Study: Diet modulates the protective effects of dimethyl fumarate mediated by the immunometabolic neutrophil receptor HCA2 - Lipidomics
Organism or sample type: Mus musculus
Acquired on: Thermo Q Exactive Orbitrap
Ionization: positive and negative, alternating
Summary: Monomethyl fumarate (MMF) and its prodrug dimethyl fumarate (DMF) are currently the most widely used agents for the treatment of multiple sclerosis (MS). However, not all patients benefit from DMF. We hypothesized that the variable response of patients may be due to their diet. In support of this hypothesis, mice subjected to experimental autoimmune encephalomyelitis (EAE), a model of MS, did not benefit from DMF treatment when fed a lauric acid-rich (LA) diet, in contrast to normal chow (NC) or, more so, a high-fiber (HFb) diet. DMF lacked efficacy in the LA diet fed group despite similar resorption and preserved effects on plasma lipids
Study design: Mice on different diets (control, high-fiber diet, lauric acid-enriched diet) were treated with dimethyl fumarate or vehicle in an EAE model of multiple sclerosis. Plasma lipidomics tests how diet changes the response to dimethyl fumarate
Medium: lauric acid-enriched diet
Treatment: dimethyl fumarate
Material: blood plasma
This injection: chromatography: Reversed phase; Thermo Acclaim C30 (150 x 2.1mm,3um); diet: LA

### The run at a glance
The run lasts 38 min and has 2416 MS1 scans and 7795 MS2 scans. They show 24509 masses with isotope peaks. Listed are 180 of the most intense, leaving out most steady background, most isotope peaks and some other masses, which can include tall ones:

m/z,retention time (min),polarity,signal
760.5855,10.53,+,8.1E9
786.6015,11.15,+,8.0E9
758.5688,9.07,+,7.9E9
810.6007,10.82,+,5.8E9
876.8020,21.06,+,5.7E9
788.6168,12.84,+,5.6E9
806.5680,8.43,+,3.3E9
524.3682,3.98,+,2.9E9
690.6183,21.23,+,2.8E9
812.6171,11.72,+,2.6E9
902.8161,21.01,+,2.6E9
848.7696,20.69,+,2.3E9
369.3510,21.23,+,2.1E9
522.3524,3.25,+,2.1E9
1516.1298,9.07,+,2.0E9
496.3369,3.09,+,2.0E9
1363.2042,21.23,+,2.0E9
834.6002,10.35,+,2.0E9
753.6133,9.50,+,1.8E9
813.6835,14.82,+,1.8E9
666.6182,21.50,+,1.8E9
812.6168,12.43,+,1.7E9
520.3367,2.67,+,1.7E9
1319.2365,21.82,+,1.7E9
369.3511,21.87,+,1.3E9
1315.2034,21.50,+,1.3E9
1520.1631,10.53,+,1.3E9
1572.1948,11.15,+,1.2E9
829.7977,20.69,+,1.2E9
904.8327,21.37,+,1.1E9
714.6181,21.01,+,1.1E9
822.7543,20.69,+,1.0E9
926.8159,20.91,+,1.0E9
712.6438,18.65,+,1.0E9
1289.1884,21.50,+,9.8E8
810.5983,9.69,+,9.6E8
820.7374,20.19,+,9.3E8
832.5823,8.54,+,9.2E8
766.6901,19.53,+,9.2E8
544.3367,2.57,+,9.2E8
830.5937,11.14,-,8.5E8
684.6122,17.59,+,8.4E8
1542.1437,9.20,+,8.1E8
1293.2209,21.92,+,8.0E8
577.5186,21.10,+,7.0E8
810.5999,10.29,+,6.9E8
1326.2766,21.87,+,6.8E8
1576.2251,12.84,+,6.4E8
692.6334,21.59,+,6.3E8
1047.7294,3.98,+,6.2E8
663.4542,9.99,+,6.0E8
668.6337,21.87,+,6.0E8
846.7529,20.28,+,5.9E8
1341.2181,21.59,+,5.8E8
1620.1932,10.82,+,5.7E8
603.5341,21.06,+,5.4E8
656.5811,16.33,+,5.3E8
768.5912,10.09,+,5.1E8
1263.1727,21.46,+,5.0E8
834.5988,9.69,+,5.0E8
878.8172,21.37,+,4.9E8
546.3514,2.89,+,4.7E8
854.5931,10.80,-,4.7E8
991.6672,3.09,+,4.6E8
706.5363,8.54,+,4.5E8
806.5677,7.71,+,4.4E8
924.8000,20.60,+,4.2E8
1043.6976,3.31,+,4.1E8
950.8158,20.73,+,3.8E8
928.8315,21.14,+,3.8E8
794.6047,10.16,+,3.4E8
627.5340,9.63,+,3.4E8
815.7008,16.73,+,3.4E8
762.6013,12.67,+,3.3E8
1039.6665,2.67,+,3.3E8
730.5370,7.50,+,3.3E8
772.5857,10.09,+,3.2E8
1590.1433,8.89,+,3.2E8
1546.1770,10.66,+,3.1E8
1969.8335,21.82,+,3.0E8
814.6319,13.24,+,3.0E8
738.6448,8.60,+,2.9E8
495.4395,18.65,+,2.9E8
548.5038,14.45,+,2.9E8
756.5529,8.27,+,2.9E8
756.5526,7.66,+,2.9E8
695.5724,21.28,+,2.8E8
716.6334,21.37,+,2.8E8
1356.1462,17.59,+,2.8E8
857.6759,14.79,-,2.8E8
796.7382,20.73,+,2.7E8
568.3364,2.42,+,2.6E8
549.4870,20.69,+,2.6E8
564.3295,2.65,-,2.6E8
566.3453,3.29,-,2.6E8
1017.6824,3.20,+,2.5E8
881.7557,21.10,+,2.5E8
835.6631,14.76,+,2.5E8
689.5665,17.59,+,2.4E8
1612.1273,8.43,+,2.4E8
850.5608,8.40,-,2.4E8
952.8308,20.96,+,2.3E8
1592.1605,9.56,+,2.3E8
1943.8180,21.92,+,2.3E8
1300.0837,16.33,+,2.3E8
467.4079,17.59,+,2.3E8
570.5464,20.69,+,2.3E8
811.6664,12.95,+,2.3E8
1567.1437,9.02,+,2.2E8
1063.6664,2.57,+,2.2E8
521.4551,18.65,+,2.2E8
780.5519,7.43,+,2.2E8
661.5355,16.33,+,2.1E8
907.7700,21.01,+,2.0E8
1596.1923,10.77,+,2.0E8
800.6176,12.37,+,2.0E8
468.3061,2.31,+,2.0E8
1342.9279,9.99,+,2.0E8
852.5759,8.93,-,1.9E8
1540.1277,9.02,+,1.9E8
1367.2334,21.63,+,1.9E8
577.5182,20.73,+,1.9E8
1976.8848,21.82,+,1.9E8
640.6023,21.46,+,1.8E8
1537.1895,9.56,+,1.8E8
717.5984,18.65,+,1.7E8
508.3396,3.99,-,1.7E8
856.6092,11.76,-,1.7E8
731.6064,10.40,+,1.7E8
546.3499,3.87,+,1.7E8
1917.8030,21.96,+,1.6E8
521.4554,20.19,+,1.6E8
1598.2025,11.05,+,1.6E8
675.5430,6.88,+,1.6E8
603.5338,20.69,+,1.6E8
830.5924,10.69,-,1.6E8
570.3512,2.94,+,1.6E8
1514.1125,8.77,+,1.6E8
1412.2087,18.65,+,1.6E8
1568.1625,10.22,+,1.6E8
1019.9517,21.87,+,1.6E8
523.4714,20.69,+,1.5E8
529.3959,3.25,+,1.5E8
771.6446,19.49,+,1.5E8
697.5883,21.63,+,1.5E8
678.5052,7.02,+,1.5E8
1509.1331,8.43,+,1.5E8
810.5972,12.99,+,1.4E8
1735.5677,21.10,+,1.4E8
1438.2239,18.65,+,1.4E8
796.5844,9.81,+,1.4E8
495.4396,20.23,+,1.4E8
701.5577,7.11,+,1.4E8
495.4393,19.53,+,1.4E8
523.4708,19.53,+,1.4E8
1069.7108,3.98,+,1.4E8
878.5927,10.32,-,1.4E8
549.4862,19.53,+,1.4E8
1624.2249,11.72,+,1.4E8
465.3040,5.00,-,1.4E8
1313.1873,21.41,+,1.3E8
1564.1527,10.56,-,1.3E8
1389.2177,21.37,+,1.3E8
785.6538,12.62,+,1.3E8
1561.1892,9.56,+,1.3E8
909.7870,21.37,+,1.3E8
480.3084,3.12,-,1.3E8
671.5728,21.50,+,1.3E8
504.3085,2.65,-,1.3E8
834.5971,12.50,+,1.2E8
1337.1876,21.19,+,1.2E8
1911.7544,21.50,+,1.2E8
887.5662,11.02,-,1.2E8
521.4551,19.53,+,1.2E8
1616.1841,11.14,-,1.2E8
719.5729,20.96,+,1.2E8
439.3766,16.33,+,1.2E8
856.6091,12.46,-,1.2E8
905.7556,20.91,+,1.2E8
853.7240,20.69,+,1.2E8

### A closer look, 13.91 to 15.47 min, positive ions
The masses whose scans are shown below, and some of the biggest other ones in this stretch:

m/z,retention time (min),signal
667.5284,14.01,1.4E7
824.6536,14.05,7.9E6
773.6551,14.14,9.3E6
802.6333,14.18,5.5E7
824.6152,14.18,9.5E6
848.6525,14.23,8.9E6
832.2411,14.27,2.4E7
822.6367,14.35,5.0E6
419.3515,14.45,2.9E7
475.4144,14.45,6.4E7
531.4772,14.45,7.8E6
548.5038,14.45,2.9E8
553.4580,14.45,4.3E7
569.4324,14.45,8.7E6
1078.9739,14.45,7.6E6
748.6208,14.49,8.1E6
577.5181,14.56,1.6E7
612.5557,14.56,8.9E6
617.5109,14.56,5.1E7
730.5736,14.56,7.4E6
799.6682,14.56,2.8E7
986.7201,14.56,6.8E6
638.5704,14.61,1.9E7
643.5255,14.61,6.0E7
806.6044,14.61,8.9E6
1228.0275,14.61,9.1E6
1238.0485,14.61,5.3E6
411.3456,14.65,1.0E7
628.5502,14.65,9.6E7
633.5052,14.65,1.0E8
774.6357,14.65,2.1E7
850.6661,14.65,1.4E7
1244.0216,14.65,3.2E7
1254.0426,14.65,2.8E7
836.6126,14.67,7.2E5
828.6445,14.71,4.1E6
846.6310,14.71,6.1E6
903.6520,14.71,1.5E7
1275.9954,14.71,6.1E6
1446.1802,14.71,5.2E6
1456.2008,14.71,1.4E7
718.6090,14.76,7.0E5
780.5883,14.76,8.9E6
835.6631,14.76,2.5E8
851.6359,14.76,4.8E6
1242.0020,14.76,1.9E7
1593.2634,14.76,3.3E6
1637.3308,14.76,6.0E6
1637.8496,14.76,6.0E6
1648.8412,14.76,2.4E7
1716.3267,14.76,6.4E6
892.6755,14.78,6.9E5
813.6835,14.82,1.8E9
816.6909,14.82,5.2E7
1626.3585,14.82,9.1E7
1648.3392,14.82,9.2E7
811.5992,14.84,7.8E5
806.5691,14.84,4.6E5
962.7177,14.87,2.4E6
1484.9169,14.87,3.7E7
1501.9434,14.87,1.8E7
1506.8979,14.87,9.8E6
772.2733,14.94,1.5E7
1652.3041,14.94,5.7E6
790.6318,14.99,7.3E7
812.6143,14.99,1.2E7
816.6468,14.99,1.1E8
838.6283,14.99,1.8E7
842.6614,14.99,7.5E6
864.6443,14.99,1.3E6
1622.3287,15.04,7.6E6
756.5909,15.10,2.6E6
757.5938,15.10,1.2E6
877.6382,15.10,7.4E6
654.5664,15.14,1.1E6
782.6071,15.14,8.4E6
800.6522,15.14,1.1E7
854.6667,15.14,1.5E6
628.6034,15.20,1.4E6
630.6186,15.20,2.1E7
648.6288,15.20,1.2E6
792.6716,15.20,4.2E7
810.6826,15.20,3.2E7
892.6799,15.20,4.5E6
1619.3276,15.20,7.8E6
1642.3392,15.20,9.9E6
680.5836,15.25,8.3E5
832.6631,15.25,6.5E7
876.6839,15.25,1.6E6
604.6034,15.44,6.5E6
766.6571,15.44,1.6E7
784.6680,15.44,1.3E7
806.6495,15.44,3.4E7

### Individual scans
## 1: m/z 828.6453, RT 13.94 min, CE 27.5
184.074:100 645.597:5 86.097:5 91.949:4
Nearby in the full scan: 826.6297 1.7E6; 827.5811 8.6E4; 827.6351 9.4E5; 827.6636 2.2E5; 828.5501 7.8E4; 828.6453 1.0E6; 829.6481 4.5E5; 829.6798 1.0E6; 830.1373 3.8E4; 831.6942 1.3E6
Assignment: The ion is C47H91NO8P+. Class: Glycerophospholipids.
Peak formulas, by exact mass: m/z 86.097 C5H12N+ | m/z 184.074 C5H15NO4P+

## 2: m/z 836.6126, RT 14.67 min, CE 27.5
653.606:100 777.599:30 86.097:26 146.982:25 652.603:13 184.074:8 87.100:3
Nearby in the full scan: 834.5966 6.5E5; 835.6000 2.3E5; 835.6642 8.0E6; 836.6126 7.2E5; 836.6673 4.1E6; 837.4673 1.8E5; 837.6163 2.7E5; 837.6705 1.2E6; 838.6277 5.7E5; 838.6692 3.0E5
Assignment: Lipid PC 40:5 (C48H86NO8P, [M+H]+); chains and positions are not fixed.
Peak formulas, by exact mass: m/z 86.097 C5H12N+ | m/z 184.074 C5H15NO4P+ | m/z 652.603 C44H78NO2+

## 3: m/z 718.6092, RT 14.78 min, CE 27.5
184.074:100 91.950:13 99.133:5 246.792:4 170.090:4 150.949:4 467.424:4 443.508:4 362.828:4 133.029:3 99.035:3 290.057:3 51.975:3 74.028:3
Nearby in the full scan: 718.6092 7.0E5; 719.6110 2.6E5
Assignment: Ion formula probably C41H85NO6P+. A better scan would help confirm this.
Peak formulas, by exact mass: m/z 184.074 C5H15NO4P+

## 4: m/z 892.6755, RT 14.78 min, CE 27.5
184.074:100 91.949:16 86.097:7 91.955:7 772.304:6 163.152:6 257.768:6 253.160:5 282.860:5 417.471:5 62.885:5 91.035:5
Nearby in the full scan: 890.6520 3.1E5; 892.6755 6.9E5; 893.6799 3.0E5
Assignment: phosphatidylcholine; PC 44:5; C52H94NO8P; [M+H]+.
Peak formulas, by exact mass: m/z 86.097 C5H12N+ | m/z 184.074 C5H15NO4P+ | m/z 253.160 C18H21O+

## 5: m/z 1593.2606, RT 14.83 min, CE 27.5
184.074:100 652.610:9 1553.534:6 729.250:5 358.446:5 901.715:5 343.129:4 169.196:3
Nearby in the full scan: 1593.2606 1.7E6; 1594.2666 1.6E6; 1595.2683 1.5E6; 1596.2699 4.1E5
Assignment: Lipid PC 36:1 (C44H86NO8P, [2M+NH4]+); chains and positions are not fixed. This ion alone may not settle the call.

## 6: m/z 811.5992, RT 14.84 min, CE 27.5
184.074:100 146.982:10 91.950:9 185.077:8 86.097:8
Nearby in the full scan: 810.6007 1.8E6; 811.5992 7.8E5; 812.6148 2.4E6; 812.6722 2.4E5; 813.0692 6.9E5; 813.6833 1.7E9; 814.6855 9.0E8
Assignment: A weak lead: PC 38:4, C46H84NO8P, [M+H]+. The selected precursor is its M+1 isotope peak.

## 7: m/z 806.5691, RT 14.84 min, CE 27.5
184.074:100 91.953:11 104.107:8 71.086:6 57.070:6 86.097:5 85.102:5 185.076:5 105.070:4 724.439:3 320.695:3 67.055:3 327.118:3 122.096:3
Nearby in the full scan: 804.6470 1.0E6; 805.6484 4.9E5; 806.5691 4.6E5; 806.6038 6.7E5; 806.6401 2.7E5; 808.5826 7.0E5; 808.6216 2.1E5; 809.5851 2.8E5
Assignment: Ion C46H81NO8P+, likely [M+H]+ of C46H80NO8P; structure open. Class: Glycerophospholipids. The spectrum may be mixed.
Peak formulas, by exact mass: m/z 57.070 C4H9+ | m/z 71.086 C5H11+ | m/z 85.102 C6H13+ | m/z 86.097 C5H12N+ | m/z 104.107 C5H14NO+ | m/z 184.074 C5H15NO4P+

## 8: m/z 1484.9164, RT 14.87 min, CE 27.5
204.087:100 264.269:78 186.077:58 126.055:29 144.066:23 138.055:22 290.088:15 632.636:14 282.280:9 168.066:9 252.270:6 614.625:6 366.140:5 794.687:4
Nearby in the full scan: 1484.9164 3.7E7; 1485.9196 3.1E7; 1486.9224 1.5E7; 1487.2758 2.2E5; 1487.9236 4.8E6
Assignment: Tentatively CCCCCCCCCCCCCC=CC(O)C(COC1OC(CO)C(OC2OC(CO)C(OC3OC(CO)C(O)C(O)C3NC(C)=O)C(OC3(C(=O)O)CC(O)C(NC(=O)CO)C(C(O)C(O)CO)O3)C2O)C(O)C1O)NC(=O)CCCCCCCCCCCCCCCCCCCCCCC or a related isomer (C73H133N3O27, [M+H]+). Class: Sphingolipids.
Peak formulas, by exact mass: m/z 126.055 C6H8NO2+ | m/z 138.055 C7H8NO2+ | m/z 144.066 C6H10NO3+ | m/z 168.066 C8H10NO3+ | m/z 186.077 C8H12NO4+ | m/z 204.087 C8H14NO5+ | m/z 252.270 C17H34N+ | m/z 264.269 C18H34N+ | m/z 282.280 C18H36NO+ | m/z 290.088 C11H16NO8+ | m/z 366.140 C14H24NO10+

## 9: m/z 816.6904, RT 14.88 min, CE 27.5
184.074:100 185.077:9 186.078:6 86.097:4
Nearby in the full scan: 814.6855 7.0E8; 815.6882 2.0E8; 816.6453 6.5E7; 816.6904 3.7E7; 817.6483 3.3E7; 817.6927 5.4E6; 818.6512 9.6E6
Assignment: Ion formula probably C46H95N3O6P+. This ion alone may not settle the call. The spectrum may be mixed.
Peak formulas, by exact mass: m/z 86.097 C5H12N+ | m/z 184.074 C5H15NO4P+

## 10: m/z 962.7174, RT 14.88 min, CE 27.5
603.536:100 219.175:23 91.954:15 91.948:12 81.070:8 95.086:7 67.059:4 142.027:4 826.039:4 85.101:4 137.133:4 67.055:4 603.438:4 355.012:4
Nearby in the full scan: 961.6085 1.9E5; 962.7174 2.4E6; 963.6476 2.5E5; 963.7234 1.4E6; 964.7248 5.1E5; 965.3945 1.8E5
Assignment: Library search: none. Formula: undetermined. By mass alone: 95.086 C7H11+, 81.070 C6H9+.

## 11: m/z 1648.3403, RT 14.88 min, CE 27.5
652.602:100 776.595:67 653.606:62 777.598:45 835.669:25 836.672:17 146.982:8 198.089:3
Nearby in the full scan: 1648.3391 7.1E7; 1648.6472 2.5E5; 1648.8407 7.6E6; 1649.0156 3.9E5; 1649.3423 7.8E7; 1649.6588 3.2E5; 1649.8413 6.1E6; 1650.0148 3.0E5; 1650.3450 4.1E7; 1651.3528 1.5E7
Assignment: The ion is C94H186N4NaO12P2+. This ion alone may not settle the call. Much of the strong signal is not assigned to this ion.

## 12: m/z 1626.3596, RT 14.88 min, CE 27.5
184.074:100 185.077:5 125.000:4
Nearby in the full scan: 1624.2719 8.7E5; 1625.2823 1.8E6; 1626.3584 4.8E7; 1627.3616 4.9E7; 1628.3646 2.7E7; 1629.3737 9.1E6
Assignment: Lipid SM 42:2;O2 (C47H93N2O6P, [2M+H]+); chains and positions are not fixed. This ion alone may not settle the call.

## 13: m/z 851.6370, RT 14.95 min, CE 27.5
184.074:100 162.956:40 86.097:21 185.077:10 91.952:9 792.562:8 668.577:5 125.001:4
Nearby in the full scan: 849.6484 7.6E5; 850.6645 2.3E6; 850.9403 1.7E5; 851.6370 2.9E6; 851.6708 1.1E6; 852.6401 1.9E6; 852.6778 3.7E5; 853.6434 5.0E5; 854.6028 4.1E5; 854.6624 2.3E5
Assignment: Appears at about the same time as scan 12, and the two masses fit one molecule, C47H93N2O6P, as [2M+H]+ there and [M+K]+ here. Lipid SM 42:2;O2 (C47H93N2O6P, [M+K]+); chains and positions are not fixed. This ion alone may not settle the call.
Peak formulas, by exact mass: m/z 86.097 C5H12N+ | m/z 162.956 C2H5KO4P+

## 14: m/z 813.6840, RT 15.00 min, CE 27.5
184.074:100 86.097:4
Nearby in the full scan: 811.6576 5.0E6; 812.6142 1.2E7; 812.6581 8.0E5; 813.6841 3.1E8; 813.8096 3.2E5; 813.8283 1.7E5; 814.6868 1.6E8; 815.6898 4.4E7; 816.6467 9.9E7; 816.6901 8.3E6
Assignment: Elutes with scan 12, and together they fit one molecule, C47H93N2O6P, as [2M+H]+ there and [M+H]+ here. The ion is then C47H94N2O6P+.
Peak formulas, by exact mass: m/z 86.097 C5H12N+ | m/z 184.074 C5H15NO4P+

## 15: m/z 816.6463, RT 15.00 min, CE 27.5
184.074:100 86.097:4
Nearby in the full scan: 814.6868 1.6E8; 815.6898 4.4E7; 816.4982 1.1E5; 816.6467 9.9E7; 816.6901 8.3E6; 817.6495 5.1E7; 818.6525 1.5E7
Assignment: Ion C46H91NO8P+, likely [M+H]+ of C46H90NO8P; structure open. Class: Glycerophospholipids.
Peak formulas, by exact mass: m/z 184.074 C5H15NO4P+

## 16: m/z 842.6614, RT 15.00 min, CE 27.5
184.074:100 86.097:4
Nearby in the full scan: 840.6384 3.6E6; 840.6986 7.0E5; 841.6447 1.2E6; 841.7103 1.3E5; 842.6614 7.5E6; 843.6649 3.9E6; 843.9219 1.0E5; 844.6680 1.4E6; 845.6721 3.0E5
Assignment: Ion C48H93NO8P+, likely [M+H]+ of C48H92NO8P; structure open. Class: Glycerophospholipids.
Peak formulas, by exact mass: m/z 184.074 C5H15NO4P+

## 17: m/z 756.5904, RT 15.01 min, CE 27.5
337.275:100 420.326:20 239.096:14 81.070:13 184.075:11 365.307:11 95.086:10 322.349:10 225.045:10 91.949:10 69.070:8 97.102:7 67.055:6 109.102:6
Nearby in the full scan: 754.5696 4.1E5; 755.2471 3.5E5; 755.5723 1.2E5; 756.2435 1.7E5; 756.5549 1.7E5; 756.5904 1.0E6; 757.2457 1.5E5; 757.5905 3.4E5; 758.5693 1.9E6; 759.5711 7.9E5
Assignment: The ion is C43H83NO7P+. Class: Glycerophospholipids.
Peak formulas, by exact mass: m/z 67.055 C5H7+ | m/z 69.070 C5H9+ | m/z 81.070 C6H9+ | m/z 95.086 C7H11+ | m/z 97.102 C7H13+ | m/z 109.102 C8H13+ | m/z 322.349 C22H44N+ | m/z 337.275 C21H37O3+ | m/z 365.307 C23H41O3+ | m/z 420.326 C22H47NO4P+

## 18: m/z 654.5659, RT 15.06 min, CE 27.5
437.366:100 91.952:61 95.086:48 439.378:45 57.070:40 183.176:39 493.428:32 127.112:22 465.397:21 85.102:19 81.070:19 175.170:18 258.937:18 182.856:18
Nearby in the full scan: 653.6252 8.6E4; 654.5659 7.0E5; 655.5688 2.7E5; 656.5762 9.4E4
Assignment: Lipid: TG 36:1 (C39H72O6, [M+NH4]+).
Peak formulas, by exact mass: m/z 57.070 C4H9+ | m/z 81.070 C6H9+ | m/z 85.102 C6H13+ | m/z 95.086 C7H11+ | m/z 127.112 C8H15O+ | m/z 175.170 C10H23O2+ | m/z 183.176 C12H23O+ | m/z 437.366 C27H49O4+ | m/z 439.378 C27H51O4+ | m/z 465.397 C29H53O4+ | m/z 493.428 C31H57O4+

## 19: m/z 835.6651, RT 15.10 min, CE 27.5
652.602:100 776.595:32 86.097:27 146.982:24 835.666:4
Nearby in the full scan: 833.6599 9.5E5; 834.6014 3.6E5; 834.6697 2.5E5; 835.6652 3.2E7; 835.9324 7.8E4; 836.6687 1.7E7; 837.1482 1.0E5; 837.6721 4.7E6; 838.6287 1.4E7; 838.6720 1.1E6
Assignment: Lipid SM 42:2;O2 (C47H93N2O6P, [M+Na]+); chains and positions are not fixed.
Peak formulas, by exact mass: m/z 86.097 C5H12N+ | m/z 146.982 C2H5NaO4P+ | m/z 776.595 C44H84NNaO6P+ (C3H9N lost) | m/z 835.666 C47H93N2NaO6P+ precursor

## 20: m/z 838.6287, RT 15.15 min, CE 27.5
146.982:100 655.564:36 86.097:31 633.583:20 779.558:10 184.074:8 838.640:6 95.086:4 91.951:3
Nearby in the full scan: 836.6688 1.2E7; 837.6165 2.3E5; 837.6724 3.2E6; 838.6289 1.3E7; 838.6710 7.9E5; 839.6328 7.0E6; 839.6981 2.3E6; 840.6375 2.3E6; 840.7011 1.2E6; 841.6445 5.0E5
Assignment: Elutes with scan 15, and together they fit one molecule, C46H90NO8P, as [M+H]+ there and [M+Na]+ here. Lipid PC 38:1 (C46H90NO8P, [M+Na]+); chains and positions are not fixed. This ion alone may not settle the call.
Peak formulas, by exact mass: m/z 86.097 C5H12N+ | m/z 146.982 C2H5NaO4P+ | m/z 779.558 C43H81NaO8P+ (C3H9N lost) | m/z 838.640 C46H90NNaO8P+ precursor

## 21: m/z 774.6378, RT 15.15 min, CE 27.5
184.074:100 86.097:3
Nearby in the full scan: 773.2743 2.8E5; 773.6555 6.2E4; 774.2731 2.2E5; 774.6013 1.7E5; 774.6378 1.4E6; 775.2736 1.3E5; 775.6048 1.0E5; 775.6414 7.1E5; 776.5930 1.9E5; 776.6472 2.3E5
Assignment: ether phosphatidylcholine; PC O-36:1; C44H88NO7P; [M+H]+.
Peak formulas, by exact mass: m/z 184.074 C5H15NO4P+

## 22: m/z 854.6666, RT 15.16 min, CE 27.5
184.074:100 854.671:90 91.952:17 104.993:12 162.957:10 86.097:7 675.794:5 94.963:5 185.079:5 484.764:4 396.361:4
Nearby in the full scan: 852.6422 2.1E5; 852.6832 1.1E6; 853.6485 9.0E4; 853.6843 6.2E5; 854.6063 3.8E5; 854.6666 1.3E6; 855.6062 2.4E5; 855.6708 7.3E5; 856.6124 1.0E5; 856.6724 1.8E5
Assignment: Formula only (level 4): ion C49H93NO8P+; adduct uncertain.
Peak formulas, by exact mass: m/z 86.097 C5H12N+ | m/z 184.074 C5H15NO4P+ | m/z 854.671 C49H93NO8P+ precursor

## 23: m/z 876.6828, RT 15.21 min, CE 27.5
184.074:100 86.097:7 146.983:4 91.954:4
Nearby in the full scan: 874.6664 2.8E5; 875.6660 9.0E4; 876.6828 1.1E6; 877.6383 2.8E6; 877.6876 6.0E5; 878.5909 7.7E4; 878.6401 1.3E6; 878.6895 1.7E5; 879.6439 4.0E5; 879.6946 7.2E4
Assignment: Lipid PC O-44:6 (C52H94NO7P, [M+H]+); chains and positions are not fixed.
Peak formulas, by exact mass: m/z 86.097 C5H12N+ | m/z 184.074 C5H15NO4P+

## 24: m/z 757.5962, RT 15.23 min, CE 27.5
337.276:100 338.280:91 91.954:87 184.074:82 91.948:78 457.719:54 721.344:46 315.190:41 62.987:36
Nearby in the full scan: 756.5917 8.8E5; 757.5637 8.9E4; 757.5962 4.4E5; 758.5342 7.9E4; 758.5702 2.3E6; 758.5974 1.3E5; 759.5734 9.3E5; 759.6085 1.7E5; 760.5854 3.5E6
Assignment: Ion formula probably C43H83NO7P+. The selected precursor is its M+1 isotope peak.

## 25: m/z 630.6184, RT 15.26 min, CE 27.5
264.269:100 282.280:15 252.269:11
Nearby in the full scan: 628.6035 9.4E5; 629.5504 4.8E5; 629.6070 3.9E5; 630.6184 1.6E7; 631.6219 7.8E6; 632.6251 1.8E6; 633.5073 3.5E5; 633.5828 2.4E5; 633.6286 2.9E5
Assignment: Lipid: Cer 18:1;O2/24:1 (C42H81NO3, [M+H-H2O]+). Double-bond positions are not determined.
Peak formulas, by exact mass: m/z 252.269 C17H34N+ | m/z 264.269 C18H34N+ | m/z 282.280 C18H36NO+

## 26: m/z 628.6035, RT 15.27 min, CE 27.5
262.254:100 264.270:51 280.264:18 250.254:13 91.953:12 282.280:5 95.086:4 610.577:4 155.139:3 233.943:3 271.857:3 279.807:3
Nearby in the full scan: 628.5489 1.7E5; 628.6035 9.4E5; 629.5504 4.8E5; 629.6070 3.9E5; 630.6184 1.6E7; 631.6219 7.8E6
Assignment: Lipid: Cer 42:3;O2 (C42H79NO3, [M+H-H2O]+).
Peak formulas, by exact mass: m/z 95.086 C7H11+ | m/z 250.254 C17H32N+ | m/z 262.254 C18H32N+ | m/z 264.270 C18H34N+ | m/z 280.264 C18H34NO+ | m/z 282.280 C18H36NO+

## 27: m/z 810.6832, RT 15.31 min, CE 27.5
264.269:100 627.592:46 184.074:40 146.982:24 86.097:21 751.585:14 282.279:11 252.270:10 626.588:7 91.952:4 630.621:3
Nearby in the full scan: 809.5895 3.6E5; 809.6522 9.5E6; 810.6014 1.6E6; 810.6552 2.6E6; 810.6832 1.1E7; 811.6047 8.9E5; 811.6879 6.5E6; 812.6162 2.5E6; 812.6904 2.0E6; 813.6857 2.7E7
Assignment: hexosylceramide; HexCer 18:1;O2/24:1; C48H91NO8; [M+H]+.
Peak formulas, by exact mass: m/z 252.270 C17H34N+ | m/z 264.269 C18H34N+ | m/z 282.279 C18H36NO+ | m/z 627.592 C39H79O5+

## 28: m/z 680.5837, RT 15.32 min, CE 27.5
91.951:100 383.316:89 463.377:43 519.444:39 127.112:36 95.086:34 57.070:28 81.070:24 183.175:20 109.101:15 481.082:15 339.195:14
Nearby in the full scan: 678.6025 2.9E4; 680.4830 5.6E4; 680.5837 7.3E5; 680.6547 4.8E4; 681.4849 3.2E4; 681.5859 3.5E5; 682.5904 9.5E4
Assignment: Lipid: TG 38:2 (C41H74O6, [M+NH4]+).
Peak formulas, by exact mass: m/z 57.070 C4H9+ | m/z 81.070 C6H9+ | m/z 95.086 C7H11+ | m/z 109.101 C8H13+ | m/z 127.112 C8H15O+ | m/z 183.175 C12H23O+ | m/z 383.316 C23H43O4+ | m/z 463.377 C29H51O4+ | m/z 519.444 C33H59O4+

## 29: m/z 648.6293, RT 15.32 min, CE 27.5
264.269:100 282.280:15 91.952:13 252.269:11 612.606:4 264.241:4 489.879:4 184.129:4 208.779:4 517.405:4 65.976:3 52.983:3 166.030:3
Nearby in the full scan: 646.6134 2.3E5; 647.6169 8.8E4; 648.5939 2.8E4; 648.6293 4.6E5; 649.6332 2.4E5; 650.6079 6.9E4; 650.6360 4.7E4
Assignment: The fragments point to ceramide: Cer 18:1;O2/24:1, C42H81NO3, [M+H]+.
Peak formulas, by exact mass: m/z 252.269 C17H34N+ | m/z 264.269 C18H34N+ | m/z 282.280 C18H36NO+ | m/z 612.606 C42H78NO+ (2 H2O lost)

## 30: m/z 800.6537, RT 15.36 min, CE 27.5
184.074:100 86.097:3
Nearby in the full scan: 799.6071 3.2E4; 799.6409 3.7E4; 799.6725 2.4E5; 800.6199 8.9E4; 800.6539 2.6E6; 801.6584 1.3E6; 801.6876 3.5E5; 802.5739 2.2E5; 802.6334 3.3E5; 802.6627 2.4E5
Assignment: [M+H]+ of PC O-38:2, C46H90NO7P (rule-based lipid annotation).
Peak formulas, by exact mass: m/z 184.074 C5H15NO4P+

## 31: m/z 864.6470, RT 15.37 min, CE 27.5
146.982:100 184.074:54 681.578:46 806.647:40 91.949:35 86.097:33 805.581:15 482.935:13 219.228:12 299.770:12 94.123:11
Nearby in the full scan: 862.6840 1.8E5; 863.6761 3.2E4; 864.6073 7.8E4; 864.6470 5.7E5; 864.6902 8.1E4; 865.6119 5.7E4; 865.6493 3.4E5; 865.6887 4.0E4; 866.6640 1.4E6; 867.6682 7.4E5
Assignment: This mass peaks at the same time as that of scan 16, and the two masses fit one molecule, C48H92NO8P, as [M+H]+ there and [M+Na]+ here. Lipid PC 40:2 (C48H92NO8P, [M+Na]+); chains and positions are not fixed. This ion alone may not settle the call.
Peak formulas, by exact mass: m/z 86.097 C5H12N+ | m/z 146.982 C2H5NaO4P+ | m/z 805.581 C45H83NaO8P+ (C3H9N lost)

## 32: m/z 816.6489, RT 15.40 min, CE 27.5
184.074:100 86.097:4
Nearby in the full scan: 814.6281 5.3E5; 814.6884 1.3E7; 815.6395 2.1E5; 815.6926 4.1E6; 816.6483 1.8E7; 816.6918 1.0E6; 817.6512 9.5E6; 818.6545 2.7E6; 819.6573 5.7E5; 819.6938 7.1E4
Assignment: This mass peaks at the same time as that of scan 20, and together they fit one molecule, C46H90NO8P, as [M+Na]+ there and [M+H]+ here. That would make the ion C46H91NO8P+.
Peak formulas, by exact mass: m/z 184.074 C5H15NO4P+

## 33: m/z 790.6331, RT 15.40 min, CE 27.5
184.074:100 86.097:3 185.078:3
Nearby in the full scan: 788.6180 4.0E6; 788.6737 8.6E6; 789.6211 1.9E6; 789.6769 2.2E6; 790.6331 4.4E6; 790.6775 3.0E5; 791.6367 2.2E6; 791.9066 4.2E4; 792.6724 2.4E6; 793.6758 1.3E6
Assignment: phosphatidylcholine; PC 36:0; C44H88NO8P; [M+H]+.
Peak formulas, by exact mass: m/z 184.074 C5H15NO4P+

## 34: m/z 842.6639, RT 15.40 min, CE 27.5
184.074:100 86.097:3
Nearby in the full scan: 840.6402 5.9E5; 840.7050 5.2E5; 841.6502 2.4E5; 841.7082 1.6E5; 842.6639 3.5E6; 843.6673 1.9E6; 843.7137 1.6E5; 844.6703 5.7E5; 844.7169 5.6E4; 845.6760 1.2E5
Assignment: Elutes with scan 31, and together they fit one molecule, C48H92NO8P, as [M+Na]+ there and [M+H]+ here. So this ion is probably C48H93NO8P+.
Peak formulas, by exact mass: m/z 184.074 C5H15NO4P+

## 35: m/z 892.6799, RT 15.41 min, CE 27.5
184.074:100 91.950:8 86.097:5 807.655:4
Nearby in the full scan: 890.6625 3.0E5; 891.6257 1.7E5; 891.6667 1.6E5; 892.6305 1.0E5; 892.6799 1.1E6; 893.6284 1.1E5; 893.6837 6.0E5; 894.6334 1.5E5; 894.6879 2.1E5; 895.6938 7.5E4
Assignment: phosphatidylcholine; PC 44:5; C52H94NO8P; [M+H]+.
Peak formulas, by exact mass: m/z 86.097 C5H12N+ | m/z 184.074 C5H15NO4P+

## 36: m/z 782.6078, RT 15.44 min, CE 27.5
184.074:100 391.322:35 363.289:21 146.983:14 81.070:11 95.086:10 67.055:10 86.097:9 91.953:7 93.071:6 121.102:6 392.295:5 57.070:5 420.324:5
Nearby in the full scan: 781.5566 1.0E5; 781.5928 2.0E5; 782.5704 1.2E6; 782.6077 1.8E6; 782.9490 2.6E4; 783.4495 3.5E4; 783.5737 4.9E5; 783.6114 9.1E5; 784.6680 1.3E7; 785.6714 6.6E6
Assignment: The ion is C45H85NO7P+. Class: Glycerophospholipids.
Peak formulas, by exact mass: m/z 57.070 C4H9+ | m/z 67.055 C5H7+ | m/z 81.070 C6H9+ | m/z 86.097 C5H12N+ | m/z 93.071 C7H9+ | m/z 95.086 C7H11+ | m/z 121.102 C9H13+ | m/z 184.074 C5H15NO4P+ | m/z 363.289 C23H39O3+ | m/z 391.322 C25H43O3+

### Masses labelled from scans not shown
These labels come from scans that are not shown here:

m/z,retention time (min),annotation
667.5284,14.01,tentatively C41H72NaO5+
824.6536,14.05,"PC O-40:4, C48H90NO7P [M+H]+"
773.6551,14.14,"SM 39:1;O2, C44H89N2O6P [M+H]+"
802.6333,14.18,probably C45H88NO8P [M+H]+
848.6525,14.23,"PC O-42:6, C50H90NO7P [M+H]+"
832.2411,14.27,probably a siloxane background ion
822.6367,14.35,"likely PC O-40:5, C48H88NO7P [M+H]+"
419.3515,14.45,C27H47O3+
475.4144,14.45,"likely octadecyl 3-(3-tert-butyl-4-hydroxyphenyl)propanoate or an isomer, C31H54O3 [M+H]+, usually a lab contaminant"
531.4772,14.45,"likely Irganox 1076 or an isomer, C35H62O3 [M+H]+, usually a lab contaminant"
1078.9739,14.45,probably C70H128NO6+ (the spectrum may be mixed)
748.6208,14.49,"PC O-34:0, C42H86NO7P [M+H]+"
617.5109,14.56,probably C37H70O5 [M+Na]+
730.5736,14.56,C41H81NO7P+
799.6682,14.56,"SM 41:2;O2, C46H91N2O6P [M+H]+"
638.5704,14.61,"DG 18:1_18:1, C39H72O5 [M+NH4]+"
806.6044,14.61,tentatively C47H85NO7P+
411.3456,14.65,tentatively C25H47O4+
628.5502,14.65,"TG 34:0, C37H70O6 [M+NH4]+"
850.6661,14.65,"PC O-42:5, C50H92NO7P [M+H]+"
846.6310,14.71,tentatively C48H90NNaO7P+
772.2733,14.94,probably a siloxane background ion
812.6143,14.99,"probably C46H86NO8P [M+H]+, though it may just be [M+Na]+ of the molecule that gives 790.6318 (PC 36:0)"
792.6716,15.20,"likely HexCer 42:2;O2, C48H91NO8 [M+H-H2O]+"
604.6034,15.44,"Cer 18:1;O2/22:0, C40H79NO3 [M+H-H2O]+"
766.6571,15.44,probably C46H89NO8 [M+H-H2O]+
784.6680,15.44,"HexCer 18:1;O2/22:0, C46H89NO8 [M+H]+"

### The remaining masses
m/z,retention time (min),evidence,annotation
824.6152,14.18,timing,probably [M+Na]+ of the molecule that gives 802.6333 (C45H88NO8P)
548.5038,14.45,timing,"probably [M+NH4]+ of the molecule that gives 531.4772 (likely Irganox 1076 or an isomer), usually a lab contaminant"
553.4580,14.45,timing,"probably [M+Na]+ of the molecule that gives 531.4772 (likely Irganox 1076 or an isomer), usually a lab contaminant"
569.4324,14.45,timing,"probably [M+K]+ of the molecule that gives 531.4772 (likely Irganox 1076 or an isomer), usually a lab contaminant"
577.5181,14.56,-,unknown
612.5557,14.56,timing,probably [M+NH4]+ of the molecule that gives 617.5109 (C37H70O5)
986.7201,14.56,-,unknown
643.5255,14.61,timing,probably [M+Na]+ of the molecule that gives 638.5704 (DG 18:1_18:1)
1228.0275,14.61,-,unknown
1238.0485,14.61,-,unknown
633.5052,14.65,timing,probably [M+Na]+ of the molecule that gives 628.5502 (TG 34:0)
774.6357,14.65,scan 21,"PC O-36:1, C44H88NO7P [M+H]+"
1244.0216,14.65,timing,probably [2M+Na]+ of the molecule that gives 628.5502 (TG 34:0)
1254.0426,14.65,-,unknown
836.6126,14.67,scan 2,"PC 40:5, C48H86NO8P [M+H]+"
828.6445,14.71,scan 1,C47H91NO8P+
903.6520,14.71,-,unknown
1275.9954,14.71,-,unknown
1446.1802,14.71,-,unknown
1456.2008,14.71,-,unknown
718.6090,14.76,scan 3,tentatively C41H85NO6P+
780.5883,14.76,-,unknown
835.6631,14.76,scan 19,"SM 42:2;O2, C47H93N2O6P [M+Na]+"
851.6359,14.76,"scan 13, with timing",probably [M+K]+ of the molecule that gives 835.6631 (SM 42:2;O2)
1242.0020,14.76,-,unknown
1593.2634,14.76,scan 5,"likely PC 36:1, C44H86NO8P [2M+NH4]+"
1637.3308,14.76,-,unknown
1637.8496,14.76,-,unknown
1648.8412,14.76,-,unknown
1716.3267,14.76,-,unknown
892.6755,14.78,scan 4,"PC 44:5, C52H94NO8P [M+H]+"
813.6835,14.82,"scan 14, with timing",probably [M+H]+ of the molecule that gives 835.6631 (SM 42:2;O2)
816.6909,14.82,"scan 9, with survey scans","probably an isotope peak of 813.6835, and not the ion that its scan alone suggests"
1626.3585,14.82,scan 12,"likely SM 42:2;O2, C47H93N2O6P [2M+H]+"
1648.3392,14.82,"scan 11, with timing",probably [2M+Na]+ of the molecule that gives 835.6631 (SM 42:2;O2)
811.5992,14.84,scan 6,perhaps an isotope peak of C46H85NO8P+
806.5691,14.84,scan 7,probably C46H80NO8P [M+H]+ (the spectrum may be mixed)
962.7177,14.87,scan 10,unknown
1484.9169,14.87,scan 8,"tentatively CCCCCCCCCCCCCC=CC(O)C(COC1OC(CO)C(OC2OC(CO)C(OC3OC(CO)C(O)C(O)C3NC(C)=O)C(OC3(C(=O)O)CC(O)C(NC(=O)CO)C(C(O)C(O)CO)O3)C2O)C(O)C1O)NC(=O)CCCCCCCCCCCCCCCCCCCCCCC or an isomer, C73H133N3O27 [M+H]+"
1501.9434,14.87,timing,probably [M+NH4]+ of the molecule that gives 1484.9169 (C73H133N3O27)
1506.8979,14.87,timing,probably [M+Na]+ of the molecule that gives 1484.9169 (C73H133N3O27)
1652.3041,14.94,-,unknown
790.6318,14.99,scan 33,"PC 36:0, C44H88NO8P [M+H]+"
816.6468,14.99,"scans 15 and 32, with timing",probably [M+H]+ of the molecule that gives 838.6283 (likely PC 38:1)
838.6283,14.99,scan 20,"likely PC 38:1, C46H90NO8P [M+Na]+"
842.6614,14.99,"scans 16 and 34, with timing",probably [M+H]+ of the molecule that gives 864.6443 (likely PC 40:2)
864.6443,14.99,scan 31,"likely PC 40:2, C48H92NO8P [M+Na]+"
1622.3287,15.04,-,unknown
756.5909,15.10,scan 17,C43H83NO7P+
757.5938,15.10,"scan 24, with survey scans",probably an isotope peak of 756.5909
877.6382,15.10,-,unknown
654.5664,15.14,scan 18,"TG 36:1, C39H72O6 [M+NH4]+"
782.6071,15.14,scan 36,C45H85NO7P+
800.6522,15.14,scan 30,"PC O-38:2, C46H90NO7P [M+H]+"
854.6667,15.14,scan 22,C49H93NO8P+
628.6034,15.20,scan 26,"Cer 42:3;O2, C42H79NO3 [M+H-H2O]+"
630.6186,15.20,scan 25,"Cer 18:1;O2/24:1, C42H81NO3 [M+H-H2O]+"
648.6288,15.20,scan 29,"Cer 18:1;O2/24:1, C42H81NO3 [M+H]+"
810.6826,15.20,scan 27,"HexCer 18:1;O2/24:1, C48H91NO8 [M+H]+"
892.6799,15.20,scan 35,"PC 44:5, C52H94NO8P [M+H]+"
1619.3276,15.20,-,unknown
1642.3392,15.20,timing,probably [2M+Na]+ of the molecule that gives 810.6826 (HexCer 18:1;O2/24:1)
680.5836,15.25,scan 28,"TG 38:2, C41H74O6 [M+NH4]+"
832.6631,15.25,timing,probably [M+Na]+ of the molecule that gives 810.6826 (HexCer 18:1;O2/24:1)
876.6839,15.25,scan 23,"PC O-44:6, C52H94NO7P [M+H]+"
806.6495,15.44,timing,probably [M+Na]+ of the molecule that gives 784.6680 (HexCer 18:1;O2/22:0)

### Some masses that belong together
- At 14.18 min, 2 masses probably come from one molecule, C45H88NO8P: 802.6333 [M+H]+ and 824.6152 [M+Na]+.
- At 14.45 min, 4 masses probably come from one molecule, likely Irganox 1076 or an isomer (C35H62O3), usually a lab contaminant: 531.4772 [M+H]+, 553.4580 [M+Na]+, 548.5038 [M+NH4]+ and 569.4324 [M+K]+.
- At 14.56 min, 2 masses probably come from one molecule, C37H70O5: 617.5109 [M+Na]+ and 612.5557 [M+NH4]+.
- At 14.61 min, 2 masses probably come from one molecule, DG 18:1_18:1 (C39H72O5): 638.5704 [M+NH4]+ and 643.5255 [M+Na]+.
- At 14.65 min, 3 masses probably come from one molecule, TG 34:0 (C37H70O6): 628.5502 [M+NH4]+, 633.5052 [M+Na]+ and 1244.0216 [2M+Na]+.
- At 14.76 min, 4 masses probably come from one molecule, SM 42:2;O2 (C47H93N2O6P): 835.6631 [M+Na]+, 813.6835 [M+H]+, 851.6359 [M+K]+ and 1648.3392 [2M+Na]+.
- At 14.87 min, 3 masses probably come from one molecule, tentatively CCCCCCCCCCCCCC=CC(O)C(COC1OC(CO)C(OC2OC(CO)C(OC3OC(CO)C(O)C(O)C3NC(C)=O)C(OC3(C(=O)O)CC(O)C(NC(=O)CO)C(C(O)C(O)CO)O3)C2O)C(O)C1O)NC(=O)CCCCCCCCCCCCCCCCCCCCCCC or an isomer (C73H133N3O27): 1484.9169 [M+H]+, 1506.8979 [M+Na]+ and 1501.9434 [M+NH4]+.
- At 14.99 min, 2 masses probably come from one molecule, likely PC 38:1 (C46H90NO8P): 838.6283 [M+Na]+ and 816.6468 [M+H]+.
- At 14.99 min, 2 masses probably come from one molecule, likely PC 40:2 (C48H92NO8P): 864.6443 [M+Na]+ and 842.6614 [M+H]+.
- At 15.20 min, 3 masses probably come from one molecule, HexCer 18:1;O2/24:1 (C48H91NO8): 810.6826 [M+H]+, 832.6631 [M+Na]+ and 1642.3392 [2M+Na]+.
- At 15.44 min, 2 masses probably come from one molecule, HexCer 18:1;O2/22:0 (C46H89NO8): 784.6680 [M+H]+ and 806.6495 [M+Na]+.